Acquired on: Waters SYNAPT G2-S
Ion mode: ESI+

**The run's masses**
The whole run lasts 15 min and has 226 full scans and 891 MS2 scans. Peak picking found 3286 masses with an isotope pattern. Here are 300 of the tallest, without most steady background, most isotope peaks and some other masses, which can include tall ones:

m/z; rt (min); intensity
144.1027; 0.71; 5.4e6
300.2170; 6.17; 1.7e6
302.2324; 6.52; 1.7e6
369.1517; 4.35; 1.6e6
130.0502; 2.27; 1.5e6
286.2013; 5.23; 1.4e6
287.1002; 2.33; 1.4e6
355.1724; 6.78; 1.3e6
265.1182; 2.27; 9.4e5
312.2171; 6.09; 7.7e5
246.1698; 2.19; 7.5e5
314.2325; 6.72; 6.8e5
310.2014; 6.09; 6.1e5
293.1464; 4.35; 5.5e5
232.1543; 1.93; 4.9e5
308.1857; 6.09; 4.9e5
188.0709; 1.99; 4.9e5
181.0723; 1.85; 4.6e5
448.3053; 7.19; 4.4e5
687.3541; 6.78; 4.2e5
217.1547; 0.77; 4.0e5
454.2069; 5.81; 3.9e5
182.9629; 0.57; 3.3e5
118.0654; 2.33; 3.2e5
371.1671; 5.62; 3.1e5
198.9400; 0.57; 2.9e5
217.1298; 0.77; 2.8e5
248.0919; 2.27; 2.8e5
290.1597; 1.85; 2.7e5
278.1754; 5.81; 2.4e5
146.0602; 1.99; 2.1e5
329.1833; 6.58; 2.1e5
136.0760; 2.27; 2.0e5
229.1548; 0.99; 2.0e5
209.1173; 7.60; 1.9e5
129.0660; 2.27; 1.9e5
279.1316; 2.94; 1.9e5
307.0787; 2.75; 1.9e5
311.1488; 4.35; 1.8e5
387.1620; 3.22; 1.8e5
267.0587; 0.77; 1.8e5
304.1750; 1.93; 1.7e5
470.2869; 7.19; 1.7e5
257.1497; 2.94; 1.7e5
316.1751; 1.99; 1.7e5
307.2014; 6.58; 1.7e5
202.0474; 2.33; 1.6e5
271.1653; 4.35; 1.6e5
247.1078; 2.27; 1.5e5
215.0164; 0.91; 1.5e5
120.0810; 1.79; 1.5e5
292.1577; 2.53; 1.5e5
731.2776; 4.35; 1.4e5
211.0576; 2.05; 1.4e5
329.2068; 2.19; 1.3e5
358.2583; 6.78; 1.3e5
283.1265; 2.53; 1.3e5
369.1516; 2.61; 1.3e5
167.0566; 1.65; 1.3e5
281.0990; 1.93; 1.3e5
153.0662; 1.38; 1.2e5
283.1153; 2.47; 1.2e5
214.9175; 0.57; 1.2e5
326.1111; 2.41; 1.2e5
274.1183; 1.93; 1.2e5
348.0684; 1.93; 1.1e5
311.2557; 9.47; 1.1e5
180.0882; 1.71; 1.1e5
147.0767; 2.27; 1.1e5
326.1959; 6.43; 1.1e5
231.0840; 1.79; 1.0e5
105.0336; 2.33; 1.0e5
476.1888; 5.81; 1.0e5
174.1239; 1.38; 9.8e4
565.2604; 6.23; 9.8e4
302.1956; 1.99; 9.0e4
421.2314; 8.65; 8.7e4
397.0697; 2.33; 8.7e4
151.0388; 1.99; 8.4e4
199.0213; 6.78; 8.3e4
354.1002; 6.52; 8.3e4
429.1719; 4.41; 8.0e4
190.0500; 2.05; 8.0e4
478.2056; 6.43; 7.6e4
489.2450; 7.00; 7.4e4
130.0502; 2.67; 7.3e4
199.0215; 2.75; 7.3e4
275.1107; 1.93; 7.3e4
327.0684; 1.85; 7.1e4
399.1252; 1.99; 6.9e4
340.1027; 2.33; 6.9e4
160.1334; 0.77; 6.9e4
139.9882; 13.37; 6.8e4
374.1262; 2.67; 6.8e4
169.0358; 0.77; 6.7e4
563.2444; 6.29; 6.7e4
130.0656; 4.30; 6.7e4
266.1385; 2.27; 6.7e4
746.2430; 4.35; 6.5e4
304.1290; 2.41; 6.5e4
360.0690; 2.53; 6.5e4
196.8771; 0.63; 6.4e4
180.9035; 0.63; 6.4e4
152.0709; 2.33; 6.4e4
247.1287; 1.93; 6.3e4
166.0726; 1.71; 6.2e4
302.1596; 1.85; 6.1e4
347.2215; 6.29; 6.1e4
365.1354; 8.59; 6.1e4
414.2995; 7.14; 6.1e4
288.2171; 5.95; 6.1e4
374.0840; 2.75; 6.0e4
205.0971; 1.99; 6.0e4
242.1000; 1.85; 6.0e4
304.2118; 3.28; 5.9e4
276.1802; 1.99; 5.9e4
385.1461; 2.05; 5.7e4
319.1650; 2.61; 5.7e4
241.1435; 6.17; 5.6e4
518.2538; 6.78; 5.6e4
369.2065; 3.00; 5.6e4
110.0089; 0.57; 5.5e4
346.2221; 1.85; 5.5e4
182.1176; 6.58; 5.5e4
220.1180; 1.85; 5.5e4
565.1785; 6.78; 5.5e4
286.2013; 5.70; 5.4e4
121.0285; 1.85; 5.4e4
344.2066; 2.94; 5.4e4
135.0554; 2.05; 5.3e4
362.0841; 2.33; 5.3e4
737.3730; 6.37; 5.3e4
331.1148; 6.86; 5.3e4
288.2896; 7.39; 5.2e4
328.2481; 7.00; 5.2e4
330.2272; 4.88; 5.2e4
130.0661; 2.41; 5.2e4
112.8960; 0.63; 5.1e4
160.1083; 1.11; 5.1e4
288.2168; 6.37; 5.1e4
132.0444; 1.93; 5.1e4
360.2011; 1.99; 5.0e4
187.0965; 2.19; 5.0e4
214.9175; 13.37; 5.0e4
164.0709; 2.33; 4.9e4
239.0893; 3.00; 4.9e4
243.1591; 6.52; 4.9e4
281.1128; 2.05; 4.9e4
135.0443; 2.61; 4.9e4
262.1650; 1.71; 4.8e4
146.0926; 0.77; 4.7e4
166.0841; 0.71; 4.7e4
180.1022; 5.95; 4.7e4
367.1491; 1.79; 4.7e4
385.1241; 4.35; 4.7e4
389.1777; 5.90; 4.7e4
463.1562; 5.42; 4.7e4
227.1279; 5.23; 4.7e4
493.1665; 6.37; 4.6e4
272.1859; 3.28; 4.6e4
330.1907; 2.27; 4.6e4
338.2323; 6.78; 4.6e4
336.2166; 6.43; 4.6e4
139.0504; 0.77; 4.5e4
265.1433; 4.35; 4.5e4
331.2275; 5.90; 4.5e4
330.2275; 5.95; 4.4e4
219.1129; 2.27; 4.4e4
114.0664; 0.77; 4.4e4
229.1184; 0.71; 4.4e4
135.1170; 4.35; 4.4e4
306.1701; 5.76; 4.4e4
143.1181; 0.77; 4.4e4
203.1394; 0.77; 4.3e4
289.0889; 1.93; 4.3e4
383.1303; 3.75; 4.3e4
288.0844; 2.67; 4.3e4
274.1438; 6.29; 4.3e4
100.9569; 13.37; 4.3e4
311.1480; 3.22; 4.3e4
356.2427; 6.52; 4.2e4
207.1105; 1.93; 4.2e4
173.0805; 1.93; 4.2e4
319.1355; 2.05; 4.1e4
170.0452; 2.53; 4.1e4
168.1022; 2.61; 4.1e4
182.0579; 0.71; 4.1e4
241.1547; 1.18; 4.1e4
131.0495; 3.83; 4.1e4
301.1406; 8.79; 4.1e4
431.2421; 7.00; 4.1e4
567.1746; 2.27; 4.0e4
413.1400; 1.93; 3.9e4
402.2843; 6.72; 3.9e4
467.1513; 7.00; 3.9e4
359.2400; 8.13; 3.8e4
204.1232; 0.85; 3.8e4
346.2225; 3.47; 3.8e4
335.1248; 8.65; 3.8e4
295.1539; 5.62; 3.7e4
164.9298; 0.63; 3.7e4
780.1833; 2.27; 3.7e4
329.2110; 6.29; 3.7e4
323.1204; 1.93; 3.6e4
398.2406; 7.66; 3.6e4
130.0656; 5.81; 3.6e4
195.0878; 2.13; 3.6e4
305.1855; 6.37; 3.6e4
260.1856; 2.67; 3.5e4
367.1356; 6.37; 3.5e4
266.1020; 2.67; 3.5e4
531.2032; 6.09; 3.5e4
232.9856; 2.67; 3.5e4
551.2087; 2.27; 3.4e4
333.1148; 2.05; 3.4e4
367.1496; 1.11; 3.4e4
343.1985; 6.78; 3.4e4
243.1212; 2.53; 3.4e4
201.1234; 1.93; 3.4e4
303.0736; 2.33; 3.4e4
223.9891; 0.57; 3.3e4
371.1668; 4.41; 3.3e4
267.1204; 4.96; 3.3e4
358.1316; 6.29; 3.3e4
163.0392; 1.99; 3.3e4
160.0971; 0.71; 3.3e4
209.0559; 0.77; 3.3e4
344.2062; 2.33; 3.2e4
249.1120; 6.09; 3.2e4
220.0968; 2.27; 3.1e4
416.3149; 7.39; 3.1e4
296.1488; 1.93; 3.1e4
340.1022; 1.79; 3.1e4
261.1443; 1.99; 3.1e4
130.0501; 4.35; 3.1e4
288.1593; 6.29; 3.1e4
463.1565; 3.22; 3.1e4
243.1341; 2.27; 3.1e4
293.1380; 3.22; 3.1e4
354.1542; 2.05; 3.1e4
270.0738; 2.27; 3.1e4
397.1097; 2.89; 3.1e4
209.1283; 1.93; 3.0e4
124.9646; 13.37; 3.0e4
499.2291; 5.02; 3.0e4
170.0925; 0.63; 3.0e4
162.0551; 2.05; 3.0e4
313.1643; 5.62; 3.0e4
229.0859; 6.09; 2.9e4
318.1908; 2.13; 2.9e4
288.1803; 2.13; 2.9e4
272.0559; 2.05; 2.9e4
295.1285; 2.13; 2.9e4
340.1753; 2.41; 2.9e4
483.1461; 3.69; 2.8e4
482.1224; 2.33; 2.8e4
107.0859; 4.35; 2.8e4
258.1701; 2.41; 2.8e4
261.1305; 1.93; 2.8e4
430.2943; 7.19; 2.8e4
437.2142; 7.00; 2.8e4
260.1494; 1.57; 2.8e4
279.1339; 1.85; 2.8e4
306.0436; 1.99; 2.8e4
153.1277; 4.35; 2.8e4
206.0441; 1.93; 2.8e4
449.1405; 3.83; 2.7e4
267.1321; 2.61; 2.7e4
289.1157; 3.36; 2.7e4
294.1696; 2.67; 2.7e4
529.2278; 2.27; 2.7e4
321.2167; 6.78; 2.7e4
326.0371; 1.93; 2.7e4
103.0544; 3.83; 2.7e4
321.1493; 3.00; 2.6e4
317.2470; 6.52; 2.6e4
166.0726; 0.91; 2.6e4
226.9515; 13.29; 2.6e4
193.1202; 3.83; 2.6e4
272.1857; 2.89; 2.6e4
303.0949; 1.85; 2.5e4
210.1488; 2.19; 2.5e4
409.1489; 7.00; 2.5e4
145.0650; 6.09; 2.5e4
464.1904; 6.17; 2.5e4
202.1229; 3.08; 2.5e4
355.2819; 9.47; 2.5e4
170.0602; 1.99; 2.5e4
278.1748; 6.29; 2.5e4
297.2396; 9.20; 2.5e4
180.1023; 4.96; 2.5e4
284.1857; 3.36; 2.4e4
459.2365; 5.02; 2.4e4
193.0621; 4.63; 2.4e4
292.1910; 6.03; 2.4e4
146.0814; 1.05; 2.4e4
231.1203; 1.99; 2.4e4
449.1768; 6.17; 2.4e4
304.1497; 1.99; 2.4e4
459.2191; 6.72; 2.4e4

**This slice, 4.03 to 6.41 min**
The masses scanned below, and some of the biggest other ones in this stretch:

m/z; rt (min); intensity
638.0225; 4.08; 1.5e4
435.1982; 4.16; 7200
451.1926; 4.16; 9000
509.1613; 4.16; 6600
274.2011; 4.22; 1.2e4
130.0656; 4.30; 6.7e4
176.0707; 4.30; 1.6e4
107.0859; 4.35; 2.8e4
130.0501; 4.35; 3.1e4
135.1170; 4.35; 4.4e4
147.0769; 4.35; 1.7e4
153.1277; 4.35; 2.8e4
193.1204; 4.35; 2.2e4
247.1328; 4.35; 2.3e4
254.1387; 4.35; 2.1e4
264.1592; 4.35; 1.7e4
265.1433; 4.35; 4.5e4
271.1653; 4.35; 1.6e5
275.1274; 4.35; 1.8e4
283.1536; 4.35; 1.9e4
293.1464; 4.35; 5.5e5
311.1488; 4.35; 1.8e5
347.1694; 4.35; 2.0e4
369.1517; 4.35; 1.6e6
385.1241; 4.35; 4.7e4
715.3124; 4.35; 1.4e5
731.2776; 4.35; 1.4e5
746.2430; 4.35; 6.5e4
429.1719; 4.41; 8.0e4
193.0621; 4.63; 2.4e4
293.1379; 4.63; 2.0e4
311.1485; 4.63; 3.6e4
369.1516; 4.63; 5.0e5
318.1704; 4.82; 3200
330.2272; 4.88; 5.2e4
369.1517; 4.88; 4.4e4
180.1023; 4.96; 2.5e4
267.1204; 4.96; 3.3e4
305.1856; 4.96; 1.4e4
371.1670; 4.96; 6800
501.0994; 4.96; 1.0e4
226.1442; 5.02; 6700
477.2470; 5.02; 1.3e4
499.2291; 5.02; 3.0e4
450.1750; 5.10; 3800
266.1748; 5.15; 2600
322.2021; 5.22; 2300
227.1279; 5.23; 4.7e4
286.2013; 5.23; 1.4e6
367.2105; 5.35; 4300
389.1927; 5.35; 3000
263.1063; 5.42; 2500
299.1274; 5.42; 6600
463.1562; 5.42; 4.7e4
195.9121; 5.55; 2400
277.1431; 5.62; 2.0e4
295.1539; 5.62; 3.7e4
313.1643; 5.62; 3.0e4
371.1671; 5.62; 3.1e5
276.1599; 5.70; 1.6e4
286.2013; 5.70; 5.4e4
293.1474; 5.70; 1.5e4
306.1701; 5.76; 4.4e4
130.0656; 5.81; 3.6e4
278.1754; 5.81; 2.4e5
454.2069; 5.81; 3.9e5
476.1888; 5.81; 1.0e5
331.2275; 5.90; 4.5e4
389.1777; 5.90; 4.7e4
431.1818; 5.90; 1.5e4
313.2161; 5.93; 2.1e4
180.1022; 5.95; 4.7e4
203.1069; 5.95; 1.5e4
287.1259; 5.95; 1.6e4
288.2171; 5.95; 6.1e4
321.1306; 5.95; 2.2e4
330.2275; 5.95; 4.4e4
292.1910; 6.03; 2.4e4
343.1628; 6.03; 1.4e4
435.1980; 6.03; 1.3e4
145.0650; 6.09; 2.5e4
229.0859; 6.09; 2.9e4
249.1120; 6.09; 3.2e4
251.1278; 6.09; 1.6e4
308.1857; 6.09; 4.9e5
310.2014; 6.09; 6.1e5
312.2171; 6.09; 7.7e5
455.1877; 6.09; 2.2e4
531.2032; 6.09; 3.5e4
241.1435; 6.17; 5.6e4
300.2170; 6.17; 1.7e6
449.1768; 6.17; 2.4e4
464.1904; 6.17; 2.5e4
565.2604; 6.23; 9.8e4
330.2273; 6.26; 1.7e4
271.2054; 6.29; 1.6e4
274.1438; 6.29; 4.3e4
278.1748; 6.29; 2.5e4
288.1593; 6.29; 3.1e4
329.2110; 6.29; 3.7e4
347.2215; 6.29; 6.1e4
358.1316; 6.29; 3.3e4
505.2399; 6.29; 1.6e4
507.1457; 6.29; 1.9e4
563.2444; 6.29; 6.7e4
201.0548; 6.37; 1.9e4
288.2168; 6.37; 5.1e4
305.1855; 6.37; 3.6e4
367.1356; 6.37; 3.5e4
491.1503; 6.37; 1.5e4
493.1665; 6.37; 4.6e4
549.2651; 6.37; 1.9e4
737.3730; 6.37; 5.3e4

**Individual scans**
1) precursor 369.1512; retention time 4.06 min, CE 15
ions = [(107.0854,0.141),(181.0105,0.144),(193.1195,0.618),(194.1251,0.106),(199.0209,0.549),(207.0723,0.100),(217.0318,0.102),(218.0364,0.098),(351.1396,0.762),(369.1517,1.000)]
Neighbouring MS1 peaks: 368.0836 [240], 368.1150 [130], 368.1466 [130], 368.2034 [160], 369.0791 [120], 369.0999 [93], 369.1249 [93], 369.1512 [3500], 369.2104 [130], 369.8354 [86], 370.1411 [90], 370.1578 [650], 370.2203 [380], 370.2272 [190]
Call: Tentative composition C16H26NaO8+.
Peak formulas, by exact mass:
- 369.1517 C16H26NaO8+ precursor
- 351.1396 C16H24NaO7+ loss of H2O
- 217.0318 C6H10NaO7+
- 199.0209 C6H8NaO6+
- 193.1195 C10H18NaO2+
- 181.0105 C6H6NaO5+
- 107.0854 C8H11+

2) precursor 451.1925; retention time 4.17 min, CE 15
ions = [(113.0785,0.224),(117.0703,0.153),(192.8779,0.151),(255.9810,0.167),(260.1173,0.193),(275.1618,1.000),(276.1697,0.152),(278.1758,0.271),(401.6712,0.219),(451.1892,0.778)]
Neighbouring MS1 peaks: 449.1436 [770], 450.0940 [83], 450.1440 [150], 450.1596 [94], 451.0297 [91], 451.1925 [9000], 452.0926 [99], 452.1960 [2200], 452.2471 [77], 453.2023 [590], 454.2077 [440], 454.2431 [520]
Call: Losses from the precursor: C6H8O6 to 275.1618. Fragments with one fitting formula: 117.0703 C9H9+.

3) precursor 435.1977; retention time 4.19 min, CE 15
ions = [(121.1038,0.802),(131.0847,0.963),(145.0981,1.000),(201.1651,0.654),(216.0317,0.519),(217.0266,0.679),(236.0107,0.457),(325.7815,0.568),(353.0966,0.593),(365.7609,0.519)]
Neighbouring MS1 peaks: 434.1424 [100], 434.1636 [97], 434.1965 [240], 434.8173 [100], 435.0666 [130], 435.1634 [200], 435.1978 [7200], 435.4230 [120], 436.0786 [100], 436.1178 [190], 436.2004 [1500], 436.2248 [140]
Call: Unknown.

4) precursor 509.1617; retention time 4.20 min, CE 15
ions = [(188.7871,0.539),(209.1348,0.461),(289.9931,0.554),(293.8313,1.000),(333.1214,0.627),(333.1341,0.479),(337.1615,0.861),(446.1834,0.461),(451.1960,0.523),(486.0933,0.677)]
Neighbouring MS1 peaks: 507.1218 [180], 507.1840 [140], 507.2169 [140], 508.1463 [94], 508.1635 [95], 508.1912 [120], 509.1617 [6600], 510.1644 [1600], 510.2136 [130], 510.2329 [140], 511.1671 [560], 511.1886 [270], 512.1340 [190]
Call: Tentative composition C22H30NaO12+. A better scan would help confirm this. Some main peaks are unassigned, so the spectrum may be mixed.

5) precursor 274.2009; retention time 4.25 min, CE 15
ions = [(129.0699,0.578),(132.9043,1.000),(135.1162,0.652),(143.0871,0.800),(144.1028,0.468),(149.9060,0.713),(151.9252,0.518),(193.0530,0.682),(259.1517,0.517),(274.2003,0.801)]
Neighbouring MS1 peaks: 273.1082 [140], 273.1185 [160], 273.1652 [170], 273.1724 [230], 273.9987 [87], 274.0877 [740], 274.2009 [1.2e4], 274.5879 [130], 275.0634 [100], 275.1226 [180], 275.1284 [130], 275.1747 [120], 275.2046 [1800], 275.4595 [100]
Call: Unassigned.

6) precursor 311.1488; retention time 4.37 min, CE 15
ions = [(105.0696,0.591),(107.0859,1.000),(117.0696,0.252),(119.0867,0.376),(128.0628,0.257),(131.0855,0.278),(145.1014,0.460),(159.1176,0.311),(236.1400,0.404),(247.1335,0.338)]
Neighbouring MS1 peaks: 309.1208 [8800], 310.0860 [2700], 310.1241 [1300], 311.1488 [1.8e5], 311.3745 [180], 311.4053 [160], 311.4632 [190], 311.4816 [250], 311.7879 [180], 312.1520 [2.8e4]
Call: Ion C16H23O6+, likely [M+H]+ of C16H22O6; structure open.
Peak formulas, by exact mass:
- 247.1335 C15H19O3+ loss of CH2O2 + H2O
- 159.1176 C12H15+
- 145.1014 C11H13+
- 131.0855 C10H11+
- 119.0867 C9H11+
- 117.0696 C9H9+
- 107.0859 C8H11+
- 105.0696 C8H9+

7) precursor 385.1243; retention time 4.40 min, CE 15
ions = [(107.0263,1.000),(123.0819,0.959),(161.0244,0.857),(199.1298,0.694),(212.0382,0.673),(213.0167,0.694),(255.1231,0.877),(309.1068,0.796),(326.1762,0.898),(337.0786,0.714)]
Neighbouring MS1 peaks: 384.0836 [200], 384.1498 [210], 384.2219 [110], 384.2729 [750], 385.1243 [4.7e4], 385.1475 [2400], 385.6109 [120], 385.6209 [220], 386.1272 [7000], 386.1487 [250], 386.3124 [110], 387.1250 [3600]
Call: This mass peaks at the same time as that of scan 1, and together they fit one molecule, C16H26O8, as [M+Na]+ there and [M+K]+ here. From this scan alone: Tentative composition C19H22NaO7+. This ion alone may not settle the call. Some main peaks are unassigned, so the spectrum may be mixed.

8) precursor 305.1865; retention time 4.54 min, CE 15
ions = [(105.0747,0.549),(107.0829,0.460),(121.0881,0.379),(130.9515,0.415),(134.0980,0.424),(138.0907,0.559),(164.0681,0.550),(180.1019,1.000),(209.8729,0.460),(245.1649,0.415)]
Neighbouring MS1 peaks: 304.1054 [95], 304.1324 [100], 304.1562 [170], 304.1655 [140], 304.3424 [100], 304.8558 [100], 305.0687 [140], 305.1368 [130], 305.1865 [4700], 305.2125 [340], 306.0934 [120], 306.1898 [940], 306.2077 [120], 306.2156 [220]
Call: Losses from the precursor: C2H4O2 to 245.1649.

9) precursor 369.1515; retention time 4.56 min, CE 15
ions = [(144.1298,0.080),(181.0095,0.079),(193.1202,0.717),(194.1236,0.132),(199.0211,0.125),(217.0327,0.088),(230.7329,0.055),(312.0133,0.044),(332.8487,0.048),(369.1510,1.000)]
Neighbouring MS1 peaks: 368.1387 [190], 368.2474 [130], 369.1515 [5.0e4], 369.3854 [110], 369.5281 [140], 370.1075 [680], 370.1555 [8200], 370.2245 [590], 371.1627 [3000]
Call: Tentative composition C16H26NaO8+.
Peak formulas, by exact mass:
- 369.1510 C16H26NaO8+ precursor
- 199.0211 C6H8NaO6+
- 193.1202 C10H18NaO2+
- 181.0095 C6H6NaO5+

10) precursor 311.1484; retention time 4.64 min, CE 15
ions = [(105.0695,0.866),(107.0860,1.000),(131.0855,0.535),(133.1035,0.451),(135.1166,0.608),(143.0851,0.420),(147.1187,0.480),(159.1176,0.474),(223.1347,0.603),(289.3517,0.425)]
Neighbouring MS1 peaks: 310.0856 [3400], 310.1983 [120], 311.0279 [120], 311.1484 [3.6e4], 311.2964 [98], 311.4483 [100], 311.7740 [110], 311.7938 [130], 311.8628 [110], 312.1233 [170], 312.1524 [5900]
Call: Ion C16H23O6+, likely [M+H]+ of C16H22O6; structure open.
Peak formulas, by exact mass:
- 223.1347 C13H19O3+ loss of C3H4O3
- 159.1176 C12H15+
- 143.0851 C11H11+
- 135.1166 C10H15+
- 131.0855 C10H11+
- 107.0860 C8H11+
- 105.0695 C8H9+

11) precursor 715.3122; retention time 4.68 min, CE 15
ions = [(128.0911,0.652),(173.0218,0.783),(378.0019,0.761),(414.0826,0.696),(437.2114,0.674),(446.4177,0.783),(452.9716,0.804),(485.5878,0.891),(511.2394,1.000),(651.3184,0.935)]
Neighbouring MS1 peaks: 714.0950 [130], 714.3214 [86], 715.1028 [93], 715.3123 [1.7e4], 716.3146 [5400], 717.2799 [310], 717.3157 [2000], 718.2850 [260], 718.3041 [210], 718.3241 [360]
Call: Tentative composition C32H53NNaO13S+. What was isolated is the M+1 isotope of that ion.

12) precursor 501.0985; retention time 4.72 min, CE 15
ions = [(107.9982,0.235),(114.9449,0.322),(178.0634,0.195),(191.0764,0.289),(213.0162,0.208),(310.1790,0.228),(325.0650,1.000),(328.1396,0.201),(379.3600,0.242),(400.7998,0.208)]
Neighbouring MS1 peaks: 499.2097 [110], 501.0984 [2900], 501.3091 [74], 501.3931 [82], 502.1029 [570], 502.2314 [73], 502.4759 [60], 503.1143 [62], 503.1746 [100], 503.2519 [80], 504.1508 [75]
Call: Tentative composition C22H22NaO12+. A better scan would help confirm this. Some main peaks are unassigned, so the spectrum may be mixed.

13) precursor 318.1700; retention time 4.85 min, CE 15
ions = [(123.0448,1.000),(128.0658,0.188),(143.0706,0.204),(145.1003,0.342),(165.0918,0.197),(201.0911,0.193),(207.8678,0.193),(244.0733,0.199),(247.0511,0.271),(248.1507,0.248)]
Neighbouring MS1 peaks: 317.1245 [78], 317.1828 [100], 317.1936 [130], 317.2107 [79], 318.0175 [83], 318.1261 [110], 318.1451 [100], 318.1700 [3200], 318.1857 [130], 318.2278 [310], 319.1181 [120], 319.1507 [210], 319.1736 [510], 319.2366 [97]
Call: Tentative composition C18H24NO4+. Some main peaks are unassigned, so the spectrum may be mixed.

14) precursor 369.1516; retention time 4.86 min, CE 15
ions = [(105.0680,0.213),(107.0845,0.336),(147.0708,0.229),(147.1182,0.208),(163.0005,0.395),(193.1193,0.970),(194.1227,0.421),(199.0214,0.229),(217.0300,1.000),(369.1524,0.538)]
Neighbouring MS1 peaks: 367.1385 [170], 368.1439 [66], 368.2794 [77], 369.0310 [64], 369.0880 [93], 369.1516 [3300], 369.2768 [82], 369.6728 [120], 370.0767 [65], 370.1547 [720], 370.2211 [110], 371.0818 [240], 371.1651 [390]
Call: Tentative composition C16H26NaO8+.

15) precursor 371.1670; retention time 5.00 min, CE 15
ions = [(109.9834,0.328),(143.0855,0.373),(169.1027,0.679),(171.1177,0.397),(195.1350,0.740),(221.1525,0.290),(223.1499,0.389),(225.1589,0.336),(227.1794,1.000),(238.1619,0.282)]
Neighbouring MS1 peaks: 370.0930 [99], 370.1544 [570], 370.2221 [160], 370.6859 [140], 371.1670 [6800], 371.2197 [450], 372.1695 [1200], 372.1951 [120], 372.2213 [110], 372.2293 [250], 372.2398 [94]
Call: Losses from the precursor: C6H8O6 to 195.1350. Fragments with one fitting formula: 171.1177 C13H15+, 143.0855 C11H11+.

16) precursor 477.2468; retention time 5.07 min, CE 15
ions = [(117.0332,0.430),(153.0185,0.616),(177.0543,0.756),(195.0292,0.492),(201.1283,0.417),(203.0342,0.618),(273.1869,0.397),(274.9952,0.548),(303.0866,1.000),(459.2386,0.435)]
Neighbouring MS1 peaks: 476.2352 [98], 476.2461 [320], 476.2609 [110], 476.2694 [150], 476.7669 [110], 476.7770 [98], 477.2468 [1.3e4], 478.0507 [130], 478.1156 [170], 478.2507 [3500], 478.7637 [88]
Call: Tentative composition C26H37O8+. The call may need more than this one scan.
Peak formulas, by exact mass:
- 459.2386 C26H35O7+ loss of H2O
- 303.0866 C16H15O6+
- 273.1869 C18H25O2+
- 203.0342 C11H7O4+
- 201.1283 C14H17O+
- 195.0292 C9H7O5+
- 177.0543 C10H9O3+
- 153.0185 C7H5O4+
- 117.0332 C8H5O+

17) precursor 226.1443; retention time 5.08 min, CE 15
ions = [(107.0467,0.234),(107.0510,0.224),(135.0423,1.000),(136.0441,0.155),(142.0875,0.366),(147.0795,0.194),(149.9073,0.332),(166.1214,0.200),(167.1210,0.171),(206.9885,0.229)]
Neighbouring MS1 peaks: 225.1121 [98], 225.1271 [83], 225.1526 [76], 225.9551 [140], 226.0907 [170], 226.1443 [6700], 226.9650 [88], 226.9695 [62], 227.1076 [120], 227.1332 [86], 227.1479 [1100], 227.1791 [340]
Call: Tentative composition C12H20NO3+. Some main peaks are unassigned, so the spectrum may be mixed.

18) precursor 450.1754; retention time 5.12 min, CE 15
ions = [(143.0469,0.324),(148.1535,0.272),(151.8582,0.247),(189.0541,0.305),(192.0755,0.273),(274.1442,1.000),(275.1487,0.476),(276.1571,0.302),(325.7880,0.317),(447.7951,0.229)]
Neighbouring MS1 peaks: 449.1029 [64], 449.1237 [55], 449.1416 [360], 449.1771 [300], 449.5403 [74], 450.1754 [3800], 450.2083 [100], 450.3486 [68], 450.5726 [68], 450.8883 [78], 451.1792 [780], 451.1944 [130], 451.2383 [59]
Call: Tentative composition C22H28NO9+. A better scan would help confirm this.

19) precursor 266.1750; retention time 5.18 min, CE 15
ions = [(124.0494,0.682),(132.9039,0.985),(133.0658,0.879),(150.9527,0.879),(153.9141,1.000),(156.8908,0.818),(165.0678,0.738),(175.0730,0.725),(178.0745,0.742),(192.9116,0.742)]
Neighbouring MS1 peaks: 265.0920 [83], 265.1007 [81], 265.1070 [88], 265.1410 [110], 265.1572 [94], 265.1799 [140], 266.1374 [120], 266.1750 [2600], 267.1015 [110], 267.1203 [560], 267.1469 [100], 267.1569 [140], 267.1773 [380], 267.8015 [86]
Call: Tentative composition C15H24NO3+. Some main peaks are unassigned, so the spectrum may be mixed.

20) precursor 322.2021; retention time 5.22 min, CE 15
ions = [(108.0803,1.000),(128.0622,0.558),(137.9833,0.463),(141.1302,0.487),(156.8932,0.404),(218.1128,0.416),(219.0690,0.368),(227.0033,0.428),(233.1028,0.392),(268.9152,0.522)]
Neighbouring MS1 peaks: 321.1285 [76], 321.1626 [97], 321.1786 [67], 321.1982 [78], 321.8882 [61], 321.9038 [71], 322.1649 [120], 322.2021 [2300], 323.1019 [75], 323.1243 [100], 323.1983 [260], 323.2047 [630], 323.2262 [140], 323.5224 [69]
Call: Tentative composition C15H32NO4S+. The call may need more than this one scan. Some main peaks are unassigned, so the spectrum may be mixed.

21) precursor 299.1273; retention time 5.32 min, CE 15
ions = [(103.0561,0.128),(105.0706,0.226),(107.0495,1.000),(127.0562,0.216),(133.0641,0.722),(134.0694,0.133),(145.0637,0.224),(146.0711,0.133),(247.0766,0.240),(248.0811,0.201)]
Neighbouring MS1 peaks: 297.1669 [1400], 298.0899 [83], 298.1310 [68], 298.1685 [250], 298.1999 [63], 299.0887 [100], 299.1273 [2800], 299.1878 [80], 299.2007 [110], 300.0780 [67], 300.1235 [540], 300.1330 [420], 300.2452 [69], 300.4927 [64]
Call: [M+H]+ of C18H18O4; a weak lead is Enterolactone, O=C1OCC(Cc2cccc(O)c2)C1Cc1cccc(O)c1 or something close to it.
Peak formulas, by exact mass:
- 247.0766 C17H11O2+
- 145.0637 C10H9O+
- 133.0641 C9H9O+
- 107.0495 C7H7O+
- 105.0706 C8H9+
Chance of each structure for C18H18O4 [M+H]+:
- Enterolactone, O=C1OCC(Cc2cccc(O)c2)C1Cc1cccc(O)c1, p=0.32
- 3,4-bis[(4-hydroxyphenyl)methyl]oxolan-2-one, O=C1OCC(Cc2ccc(O)cc2)C1Cc1ccc(O)cc1, p=0.08
- not listed, p=0.60

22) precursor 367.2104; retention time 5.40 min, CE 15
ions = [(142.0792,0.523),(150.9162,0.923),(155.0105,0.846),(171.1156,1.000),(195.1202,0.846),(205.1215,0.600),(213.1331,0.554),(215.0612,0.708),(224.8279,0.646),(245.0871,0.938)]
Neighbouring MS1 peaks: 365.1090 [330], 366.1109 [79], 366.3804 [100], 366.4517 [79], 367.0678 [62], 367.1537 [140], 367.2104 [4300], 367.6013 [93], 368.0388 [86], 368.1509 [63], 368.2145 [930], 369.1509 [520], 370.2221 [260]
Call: Tentative composition C20H31O6+. Some main peaks are unassigned, so the spectrum may be mixed.

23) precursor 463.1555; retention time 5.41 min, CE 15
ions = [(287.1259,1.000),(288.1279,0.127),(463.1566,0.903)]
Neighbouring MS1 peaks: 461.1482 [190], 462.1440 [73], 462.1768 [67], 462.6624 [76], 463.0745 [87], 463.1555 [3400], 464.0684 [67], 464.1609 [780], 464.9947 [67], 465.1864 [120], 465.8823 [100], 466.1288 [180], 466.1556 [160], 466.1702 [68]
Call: Ion C21H28NaO10+, likely [M+Na]+ of C21H28O10; structure open.
Peak formulas, by exact mass:
- 463.1566 C21H28NaO10+ precursor
- 287.1259 C15H20NaO4+
Chance of each structure for C21H28O10 [M+Na]+:
- gamma-CEHC glucuronide, Cc1c(OC2OC(C(=O)O)C(O)C(O)C2O)cc2c(c1C)OC(C)(CCC(=O)O)CC2, p=0.44
- not listed, p=0.56

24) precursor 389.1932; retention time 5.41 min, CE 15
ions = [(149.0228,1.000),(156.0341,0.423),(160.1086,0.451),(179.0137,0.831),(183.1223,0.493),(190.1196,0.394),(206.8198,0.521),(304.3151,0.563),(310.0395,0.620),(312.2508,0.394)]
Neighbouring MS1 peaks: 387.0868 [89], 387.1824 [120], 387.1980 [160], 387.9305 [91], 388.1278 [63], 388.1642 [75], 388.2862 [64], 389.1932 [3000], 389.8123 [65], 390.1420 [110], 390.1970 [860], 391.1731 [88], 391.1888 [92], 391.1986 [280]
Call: Tentative composition C20H30NaO6+. This ion alone may not settle the call. Some main peaks are unassigned, so the spectrum may be mixed.

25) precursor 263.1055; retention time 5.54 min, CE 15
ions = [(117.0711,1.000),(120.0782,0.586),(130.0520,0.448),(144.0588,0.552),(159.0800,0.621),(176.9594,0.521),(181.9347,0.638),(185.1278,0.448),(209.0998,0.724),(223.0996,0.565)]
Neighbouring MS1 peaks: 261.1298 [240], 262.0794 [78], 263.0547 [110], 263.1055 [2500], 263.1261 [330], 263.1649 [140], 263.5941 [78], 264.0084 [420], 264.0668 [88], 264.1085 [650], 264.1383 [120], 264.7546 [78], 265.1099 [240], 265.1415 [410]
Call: Tentative composition C18H15O2+. This ion alone may not settle the call. Some main peaks are unassigned, so the spectrum may be mixed.

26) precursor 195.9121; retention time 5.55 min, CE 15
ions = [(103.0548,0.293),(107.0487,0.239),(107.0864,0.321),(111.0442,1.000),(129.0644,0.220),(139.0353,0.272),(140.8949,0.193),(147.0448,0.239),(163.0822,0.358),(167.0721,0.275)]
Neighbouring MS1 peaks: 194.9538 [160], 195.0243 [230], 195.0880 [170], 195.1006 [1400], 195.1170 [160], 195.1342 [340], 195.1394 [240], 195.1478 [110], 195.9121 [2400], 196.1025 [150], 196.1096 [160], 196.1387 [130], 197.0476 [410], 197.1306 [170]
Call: Not annotated. The spectrum may be mixed.

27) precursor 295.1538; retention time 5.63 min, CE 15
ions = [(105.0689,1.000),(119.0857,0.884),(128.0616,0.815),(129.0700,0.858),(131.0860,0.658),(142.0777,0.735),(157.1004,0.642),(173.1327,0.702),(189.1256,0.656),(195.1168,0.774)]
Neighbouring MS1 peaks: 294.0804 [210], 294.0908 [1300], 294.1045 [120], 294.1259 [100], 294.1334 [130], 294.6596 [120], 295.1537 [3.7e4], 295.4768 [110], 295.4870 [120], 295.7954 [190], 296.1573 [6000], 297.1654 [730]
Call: Ion C16H23O5+, likely [M+H]+ of C16H22O5; structure open.
Peak formulas, by exact mass:
- 195.1168 C15H15+
- 173.1327 C13H17+
- 157.1004 C12H13+
- 131.0860 C10H11+
- 129.0700 C10H9+
- 119.0857 C9H11+
- 105.0689 C8H9+

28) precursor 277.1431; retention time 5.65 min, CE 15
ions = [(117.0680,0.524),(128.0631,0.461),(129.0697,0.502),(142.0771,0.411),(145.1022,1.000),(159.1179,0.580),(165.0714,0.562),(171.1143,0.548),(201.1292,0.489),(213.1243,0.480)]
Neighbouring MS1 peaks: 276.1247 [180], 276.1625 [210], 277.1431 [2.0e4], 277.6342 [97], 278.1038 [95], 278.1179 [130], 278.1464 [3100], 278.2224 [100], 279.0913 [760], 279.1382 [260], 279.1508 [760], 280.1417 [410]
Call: Ion formula C16H21O4+; adduct and structure open. This ion alone may not settle the call. Some main peaks are unassigned, so the spectrum may be mixed.

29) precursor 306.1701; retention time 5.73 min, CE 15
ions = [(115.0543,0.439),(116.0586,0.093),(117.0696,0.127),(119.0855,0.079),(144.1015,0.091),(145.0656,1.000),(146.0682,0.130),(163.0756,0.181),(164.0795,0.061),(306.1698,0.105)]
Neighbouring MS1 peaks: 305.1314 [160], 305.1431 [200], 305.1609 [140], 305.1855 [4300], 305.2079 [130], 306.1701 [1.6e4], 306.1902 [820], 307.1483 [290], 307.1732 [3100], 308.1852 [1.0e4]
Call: Ion formula C17H24NO4+; adduct and structure open.
Peak formulas, by exact mass:
- 306.1698 C17H24NO4+ precursor
- 163.0756 C10H11O2+
- 145.0656 C10H9O+
- 144.1015 C7H14NO2+
- 119.0855 C9H11+
- 117.0696 C9H9+
- 115.0543 C9H7+

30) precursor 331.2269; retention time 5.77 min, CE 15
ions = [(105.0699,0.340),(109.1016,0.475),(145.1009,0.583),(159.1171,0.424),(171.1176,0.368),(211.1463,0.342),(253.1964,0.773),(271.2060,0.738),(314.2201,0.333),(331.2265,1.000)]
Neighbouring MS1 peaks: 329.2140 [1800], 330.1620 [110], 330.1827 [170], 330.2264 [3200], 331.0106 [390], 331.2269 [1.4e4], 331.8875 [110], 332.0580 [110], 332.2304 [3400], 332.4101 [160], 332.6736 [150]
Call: Ion formula C21H31O3+; adduct and structure open.
Peak formulas, by exact mass:
- 331.2265 C21H31O3+ precursor
- 271.2060 C19H27O+ loss of C2H4O2
- 253.1964 C19H25+ loss of C2H6O3
- 171.1176 C13H15+
- 159.1171 C12H15+
- 145.1009 C11H13+
- 109.1016 C8H13+
- 105.0699 C8H9+

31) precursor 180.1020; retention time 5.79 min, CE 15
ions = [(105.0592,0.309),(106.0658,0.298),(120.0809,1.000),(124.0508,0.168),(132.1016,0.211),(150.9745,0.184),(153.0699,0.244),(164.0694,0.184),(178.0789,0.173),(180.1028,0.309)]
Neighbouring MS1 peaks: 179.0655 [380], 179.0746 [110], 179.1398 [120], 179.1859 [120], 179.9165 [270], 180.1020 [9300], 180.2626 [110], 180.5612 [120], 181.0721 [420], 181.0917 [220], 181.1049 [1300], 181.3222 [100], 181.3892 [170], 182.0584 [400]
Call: Ion formula C10H14NO2+; adduct and structure open.
Peak formulas, by exact mass:
- 180.1028 C10H14NO2+ precursor
- 164.0694 C9H10NO2+ loss of CH4
- 120.0809 C8H10N+ loss of C2H4O2
- 106.0658 C7H8N+ loss of C3H6O2

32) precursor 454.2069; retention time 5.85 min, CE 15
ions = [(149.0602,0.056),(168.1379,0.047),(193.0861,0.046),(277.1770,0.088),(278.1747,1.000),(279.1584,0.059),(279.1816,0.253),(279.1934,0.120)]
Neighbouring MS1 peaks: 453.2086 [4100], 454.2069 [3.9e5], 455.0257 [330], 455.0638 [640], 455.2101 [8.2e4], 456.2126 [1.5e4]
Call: Ion C22H32NO9+, likely [M+H]+ of C22H31NO9; structure open. Class: Organooxygen compounds.
Peak formulas, by exact mass:
- 279.1934 C17H27O3+
- 279.1816 C13H27O6+
- 279.1584 C16H23O4+
- 278.1747 C16H24NO3+
- 193.0861 C11H13O3+
- 168.1379 C10H18NO+
- 149.0602 C9H9O2+
Chance of each structure for C22H31NO9 [M+H]+:
- O=C(O)C1OC(Oc2cc(CCCCC(=O)N3CCCCC3)ccc2O)C(O)C(O)C1O (in silico), p=0.08
- O=C(O)C1OC(Oc2ccc(CCCCC(=O)N3CCCCC3)cc2O)C(O)C(O)C1O (in silico), p=0.08
- not listed, p=0.84

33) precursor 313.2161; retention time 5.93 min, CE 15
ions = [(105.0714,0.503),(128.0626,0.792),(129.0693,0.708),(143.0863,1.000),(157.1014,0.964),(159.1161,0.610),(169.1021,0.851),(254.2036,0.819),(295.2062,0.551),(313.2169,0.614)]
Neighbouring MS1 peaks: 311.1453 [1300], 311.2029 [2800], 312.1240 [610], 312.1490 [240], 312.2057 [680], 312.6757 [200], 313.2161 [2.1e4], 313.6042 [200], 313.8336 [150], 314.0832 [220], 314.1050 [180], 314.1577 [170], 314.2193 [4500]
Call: Ion formula C21H29O2+; adduct and structure open. Class: Steroids and steroid derivatives.
Peak formulas, by exact mass:
- 313.2169 C21H29O2+ precursor
- 295.2062 C21H27O+ loss of H2O
- 169.1021 C13H13+
- 159.1161 C12H15+
- 157.1014 C12H13+
- 143.0863 C11H11+
- 129.0693 C10H9+
- 105.0714 C8H9+

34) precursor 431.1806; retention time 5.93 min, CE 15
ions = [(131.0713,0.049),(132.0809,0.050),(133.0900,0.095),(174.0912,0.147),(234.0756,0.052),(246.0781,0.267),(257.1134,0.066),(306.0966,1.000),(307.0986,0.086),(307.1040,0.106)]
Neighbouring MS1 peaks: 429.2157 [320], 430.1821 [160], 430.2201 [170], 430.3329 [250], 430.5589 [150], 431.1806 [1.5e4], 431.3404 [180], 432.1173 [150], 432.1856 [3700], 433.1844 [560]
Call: Tentative composition C22H27N2O7+. A better scan would help confirm this.
Peak formulas, by exact mass:
- 306.0966 C15H16NO6+
- 257.1134 C11H17N2O5+
- 246.0781 C13H12NO4+
- 234.0756 C12H12NO4+
- 174.0912 C11H12NO+
- 132.0809 C9H10N+
- 131.0713 C6H11O3+

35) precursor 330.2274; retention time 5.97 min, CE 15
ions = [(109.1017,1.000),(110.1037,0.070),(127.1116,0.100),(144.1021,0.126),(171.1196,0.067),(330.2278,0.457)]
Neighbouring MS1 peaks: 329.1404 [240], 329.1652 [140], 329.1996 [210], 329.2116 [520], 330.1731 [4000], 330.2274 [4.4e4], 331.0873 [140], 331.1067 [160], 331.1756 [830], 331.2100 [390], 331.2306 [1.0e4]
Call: Ion formula C17H32NO5+; adduct and structure open.
Peak formulas, by exact mass:
- 330.2278 C17H32NO5+ precursor
- 144.1021 C7H14NO2+
- 127.1116 C8H15O+
- 109.1017 C8H13+

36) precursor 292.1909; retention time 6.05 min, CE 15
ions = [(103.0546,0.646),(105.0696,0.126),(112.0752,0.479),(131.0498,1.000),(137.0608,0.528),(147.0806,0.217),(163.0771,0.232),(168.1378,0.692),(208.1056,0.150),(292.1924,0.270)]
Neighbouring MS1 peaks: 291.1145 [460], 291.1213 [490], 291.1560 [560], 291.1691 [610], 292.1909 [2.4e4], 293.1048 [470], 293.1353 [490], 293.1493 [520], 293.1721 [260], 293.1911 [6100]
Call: Ion C17H26NO3+, likely [M+H]+ of C17H25NO3; structure open.
Peak formulas, by exact mass:
- 292.1924 C17H26NO3+ precursor
- 168.1378 C10H18NO+
- 147.0806 C10H11O+
- 137.0608 C8H9O2+
- 131.0498 C9H7O+
- 112.0752 C6H10NO+
- 105.0696 C8H9+
- 103.0546 C8H7+
Chance of each structure for C17H25NO3 [M+H]+:
- COc1cc(CCCCC(=O)N2CCCCC2)ccc1O (in silico), p=0.16
- not listed, p=0.84

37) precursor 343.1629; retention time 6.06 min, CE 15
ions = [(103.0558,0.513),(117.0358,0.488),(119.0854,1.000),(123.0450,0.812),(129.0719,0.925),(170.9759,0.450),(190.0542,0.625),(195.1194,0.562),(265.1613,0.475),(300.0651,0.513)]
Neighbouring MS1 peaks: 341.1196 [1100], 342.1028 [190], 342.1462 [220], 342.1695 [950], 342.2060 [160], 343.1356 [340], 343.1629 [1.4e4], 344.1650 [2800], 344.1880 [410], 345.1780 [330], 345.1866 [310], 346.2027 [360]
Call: Ion C17H24N2NaO4+, likely [M+Na]+ of C17H24N2O4; structure open. This ion alone may not settle the call.
Peak formulas, by exact mass:
- 123.0450 C7H7O2+
- 119.0854 C9H11+

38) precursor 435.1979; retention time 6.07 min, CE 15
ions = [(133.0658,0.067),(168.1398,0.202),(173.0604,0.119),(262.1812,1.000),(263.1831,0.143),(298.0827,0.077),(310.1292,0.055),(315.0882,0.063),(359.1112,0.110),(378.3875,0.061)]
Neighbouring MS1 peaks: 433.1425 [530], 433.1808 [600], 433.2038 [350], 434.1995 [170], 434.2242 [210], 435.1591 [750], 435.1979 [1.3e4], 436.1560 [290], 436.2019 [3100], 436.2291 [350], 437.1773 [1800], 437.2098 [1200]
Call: Fragments with one fitting formula: 168.1398 C10H18NO+.

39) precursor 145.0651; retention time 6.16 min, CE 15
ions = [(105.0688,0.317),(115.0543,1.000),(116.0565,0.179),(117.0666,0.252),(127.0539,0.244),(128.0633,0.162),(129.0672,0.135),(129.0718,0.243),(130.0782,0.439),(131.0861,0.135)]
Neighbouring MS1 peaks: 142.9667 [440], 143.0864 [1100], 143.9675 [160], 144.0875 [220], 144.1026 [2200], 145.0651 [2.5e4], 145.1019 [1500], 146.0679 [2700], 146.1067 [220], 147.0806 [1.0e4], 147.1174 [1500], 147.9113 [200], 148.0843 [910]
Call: Ion C10H9O+, likely [M+H]+ of C10H8O; structure open.
Peak formulas, by exact mass:
- 127.0539 C10H7+ loss of H2O
- 115.0543 C9H7+ loss of CH2O

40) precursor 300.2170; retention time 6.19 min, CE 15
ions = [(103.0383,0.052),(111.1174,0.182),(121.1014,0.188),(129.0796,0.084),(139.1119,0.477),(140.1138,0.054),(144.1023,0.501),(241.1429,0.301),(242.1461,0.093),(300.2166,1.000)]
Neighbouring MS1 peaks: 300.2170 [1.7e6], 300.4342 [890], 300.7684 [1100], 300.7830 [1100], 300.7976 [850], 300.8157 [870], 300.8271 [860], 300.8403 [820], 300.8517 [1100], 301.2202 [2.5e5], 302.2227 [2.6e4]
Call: Ion formula C16H30NO4+; adduct and structure open. Class: Fatty Acyls.
Peak formulas, by exact mass:
- 300.2166 C16H30NO4+ precursor
- 241.1429 C13H21O4+ loss of C3H9N
- 144.1023 C7H14NO2+
- 139.1119 C9H15O+
- 121.1014 C9H13+
- 111.1174 C8H15+
- 103.0383 C4H7O3+

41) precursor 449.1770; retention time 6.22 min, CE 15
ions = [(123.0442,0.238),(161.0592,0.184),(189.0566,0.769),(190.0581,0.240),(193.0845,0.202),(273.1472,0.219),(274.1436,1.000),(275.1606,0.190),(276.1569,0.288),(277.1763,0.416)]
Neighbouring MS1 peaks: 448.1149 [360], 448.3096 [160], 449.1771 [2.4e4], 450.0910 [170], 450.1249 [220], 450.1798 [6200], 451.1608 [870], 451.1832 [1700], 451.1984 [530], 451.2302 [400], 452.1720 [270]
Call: Losses from the precursor: C6H8O6 to 273.1472.

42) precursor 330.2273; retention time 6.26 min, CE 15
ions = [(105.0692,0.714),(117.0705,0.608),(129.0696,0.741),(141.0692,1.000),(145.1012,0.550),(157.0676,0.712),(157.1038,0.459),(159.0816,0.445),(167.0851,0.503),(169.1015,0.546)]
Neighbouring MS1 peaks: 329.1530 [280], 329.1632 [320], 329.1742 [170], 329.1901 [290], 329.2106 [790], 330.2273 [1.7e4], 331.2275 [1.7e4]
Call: Fragments with one fitting formula: 169.1015 C13H13+, 145.1012 C11H13+, 117.0705 C9H9+.

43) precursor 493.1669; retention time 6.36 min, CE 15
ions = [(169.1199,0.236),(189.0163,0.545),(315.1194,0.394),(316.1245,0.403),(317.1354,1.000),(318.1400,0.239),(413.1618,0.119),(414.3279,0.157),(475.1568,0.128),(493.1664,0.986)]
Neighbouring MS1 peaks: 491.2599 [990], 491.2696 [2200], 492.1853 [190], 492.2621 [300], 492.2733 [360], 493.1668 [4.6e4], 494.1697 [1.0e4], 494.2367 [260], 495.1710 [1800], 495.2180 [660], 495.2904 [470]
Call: Losses from the precursor: H2O to 475.1568, C6H8O6 to 317.1354.

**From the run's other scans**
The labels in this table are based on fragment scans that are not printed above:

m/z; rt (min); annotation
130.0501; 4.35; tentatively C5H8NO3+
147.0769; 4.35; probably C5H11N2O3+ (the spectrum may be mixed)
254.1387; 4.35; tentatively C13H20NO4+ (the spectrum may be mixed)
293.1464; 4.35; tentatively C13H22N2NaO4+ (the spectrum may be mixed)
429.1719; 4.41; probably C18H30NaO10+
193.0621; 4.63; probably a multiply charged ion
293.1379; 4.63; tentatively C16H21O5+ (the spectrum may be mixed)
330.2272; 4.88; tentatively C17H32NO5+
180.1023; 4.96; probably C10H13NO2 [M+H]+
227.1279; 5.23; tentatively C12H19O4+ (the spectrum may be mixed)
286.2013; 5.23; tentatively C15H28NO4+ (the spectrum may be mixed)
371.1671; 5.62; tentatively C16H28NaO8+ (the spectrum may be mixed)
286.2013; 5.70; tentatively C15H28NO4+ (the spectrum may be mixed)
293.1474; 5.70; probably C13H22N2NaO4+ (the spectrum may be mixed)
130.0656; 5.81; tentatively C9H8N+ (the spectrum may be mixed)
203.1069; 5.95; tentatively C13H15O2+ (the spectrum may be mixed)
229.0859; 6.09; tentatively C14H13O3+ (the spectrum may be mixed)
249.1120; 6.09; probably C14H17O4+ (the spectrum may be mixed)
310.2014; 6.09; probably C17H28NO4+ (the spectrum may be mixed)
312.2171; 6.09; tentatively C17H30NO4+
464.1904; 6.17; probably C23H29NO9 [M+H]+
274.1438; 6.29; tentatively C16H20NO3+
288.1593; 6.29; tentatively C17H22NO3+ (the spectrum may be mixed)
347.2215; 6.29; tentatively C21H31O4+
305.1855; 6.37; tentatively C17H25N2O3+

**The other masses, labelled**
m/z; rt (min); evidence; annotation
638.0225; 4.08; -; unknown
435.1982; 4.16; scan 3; unknown
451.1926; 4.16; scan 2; unknown
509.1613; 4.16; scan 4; tentatively C22H30NaO12+ (the spectrum may be mixed)
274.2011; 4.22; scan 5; unknown
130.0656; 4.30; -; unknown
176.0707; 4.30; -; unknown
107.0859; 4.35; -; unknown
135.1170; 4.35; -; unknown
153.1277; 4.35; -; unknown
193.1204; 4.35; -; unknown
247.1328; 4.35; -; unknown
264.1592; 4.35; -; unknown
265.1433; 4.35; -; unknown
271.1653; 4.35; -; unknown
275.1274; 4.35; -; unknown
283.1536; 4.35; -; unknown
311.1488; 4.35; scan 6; probably C16H22O6 [M+H]+
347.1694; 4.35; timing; probably [M+H]+ of the molecule that gives 369.1517 (tentatively C16H26O8)
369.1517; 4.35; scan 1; tentatively C16H26NaO8+, which with 347.1694 fits [M+Na]+ of C16H26O8
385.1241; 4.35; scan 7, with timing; tentatively C19H22NaO7+ (the spectrum may be mixed), though it may just be [M+K]+ of the molecule that gives 369.1517 (tentatively C16H26O8)
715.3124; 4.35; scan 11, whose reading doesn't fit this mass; unknown
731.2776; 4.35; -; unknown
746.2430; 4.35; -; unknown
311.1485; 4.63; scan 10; probably C16H22O6 [M+H]+
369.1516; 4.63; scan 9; tentatively C16H26NaO8+
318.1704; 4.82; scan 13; tentatively C18H24NO4+ (the spectrum may be mixed)
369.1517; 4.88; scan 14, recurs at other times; tentatively C16H26NaO8+ (perhaps background, or a peak's tail)
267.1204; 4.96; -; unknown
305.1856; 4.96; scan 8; unknown
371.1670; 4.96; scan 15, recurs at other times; unknown (perhaps background, or a peak's tail)
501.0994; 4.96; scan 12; tentatively C22H22NaO12+ (the spectrum may be mixed)
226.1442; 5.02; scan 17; tentatively C12H20NO3+ (the spectrum may be mixed)
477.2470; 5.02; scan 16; tentatively C26H37O8+
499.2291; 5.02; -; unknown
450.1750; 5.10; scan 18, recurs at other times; tentatively C22H28NO9+ (perhaps background, or a peak's tail)
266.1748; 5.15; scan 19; tentatively C15H24NO3+ (the spectrum may be mixed)
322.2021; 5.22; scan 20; tentatively C15H32NO4S+ (the spectrum may be mixed)
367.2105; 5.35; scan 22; tentatively C20H31O6+ (the spectrum may be mixed)
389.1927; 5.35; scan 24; tentatively C20H30NaO6+ (the spectrum may be mixed)
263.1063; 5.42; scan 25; tentatively C18H15O2+ (the spectrum may be mixed)
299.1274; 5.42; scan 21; tentatively Enterolactone or an isomer, C18H18O4 [M+H]+
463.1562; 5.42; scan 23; probably C21H28O10 [M+Na]+
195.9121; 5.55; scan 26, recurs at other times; unknown (perhaps background, or a peak's tail)
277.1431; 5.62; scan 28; probably C16H21O4+ (the spectrum may be mixed)
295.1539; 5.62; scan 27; probably C16H22O5 [M+H]+
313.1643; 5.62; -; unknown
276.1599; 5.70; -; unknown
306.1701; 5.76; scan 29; C17H24NO4+
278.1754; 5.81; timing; probably an in-source fragment of the molecule that gives 454.2069 (C22H31NO9)
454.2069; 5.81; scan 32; probably C22H31NO9 [M+H]+
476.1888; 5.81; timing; probably [M+Na]+ of the molecule that gives 454.2069 (C22H31NO9)
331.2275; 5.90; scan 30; C21H31O3+
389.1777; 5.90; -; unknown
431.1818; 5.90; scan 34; tentatively C22H27N2O7+
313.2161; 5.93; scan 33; C21H29O2+
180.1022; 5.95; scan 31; C10H14NO2+
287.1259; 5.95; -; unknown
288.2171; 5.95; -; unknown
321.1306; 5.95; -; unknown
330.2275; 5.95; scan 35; C17H32NO5+
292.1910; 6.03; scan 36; probably C17H25NO3 [M+H]+
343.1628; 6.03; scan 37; probably C17H24N2O4 [M+Na]+
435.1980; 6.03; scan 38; unknown
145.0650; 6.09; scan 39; probably C10H8O [M+H]+
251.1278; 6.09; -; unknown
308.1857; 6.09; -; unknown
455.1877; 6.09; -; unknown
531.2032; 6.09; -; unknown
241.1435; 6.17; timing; probably an in-source fragment of the molecule that gives 300.2170 (C16H30NO4+)
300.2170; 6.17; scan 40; C16H30NO4+
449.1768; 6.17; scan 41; unknown
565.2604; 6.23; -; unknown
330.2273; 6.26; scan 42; unknown
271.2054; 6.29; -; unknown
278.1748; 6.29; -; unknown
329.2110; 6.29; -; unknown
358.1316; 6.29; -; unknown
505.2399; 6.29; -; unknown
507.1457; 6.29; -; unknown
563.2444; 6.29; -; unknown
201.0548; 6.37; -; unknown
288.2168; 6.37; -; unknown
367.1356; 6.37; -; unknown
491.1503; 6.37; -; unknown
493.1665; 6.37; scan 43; unknown
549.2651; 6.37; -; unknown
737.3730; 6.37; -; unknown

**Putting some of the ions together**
- At 4.35 min, 2 masses probably come from one molecule, C16H26O8: 369.1517 [M+Na]+ and 347.1694 [M+H]+.
- At 5.81 min, 3 masses probably come from one molecule, C22H31NO9: 454.2069 [M+H]+, 476.1888 [M+Na]+ and 278.1754 fragment.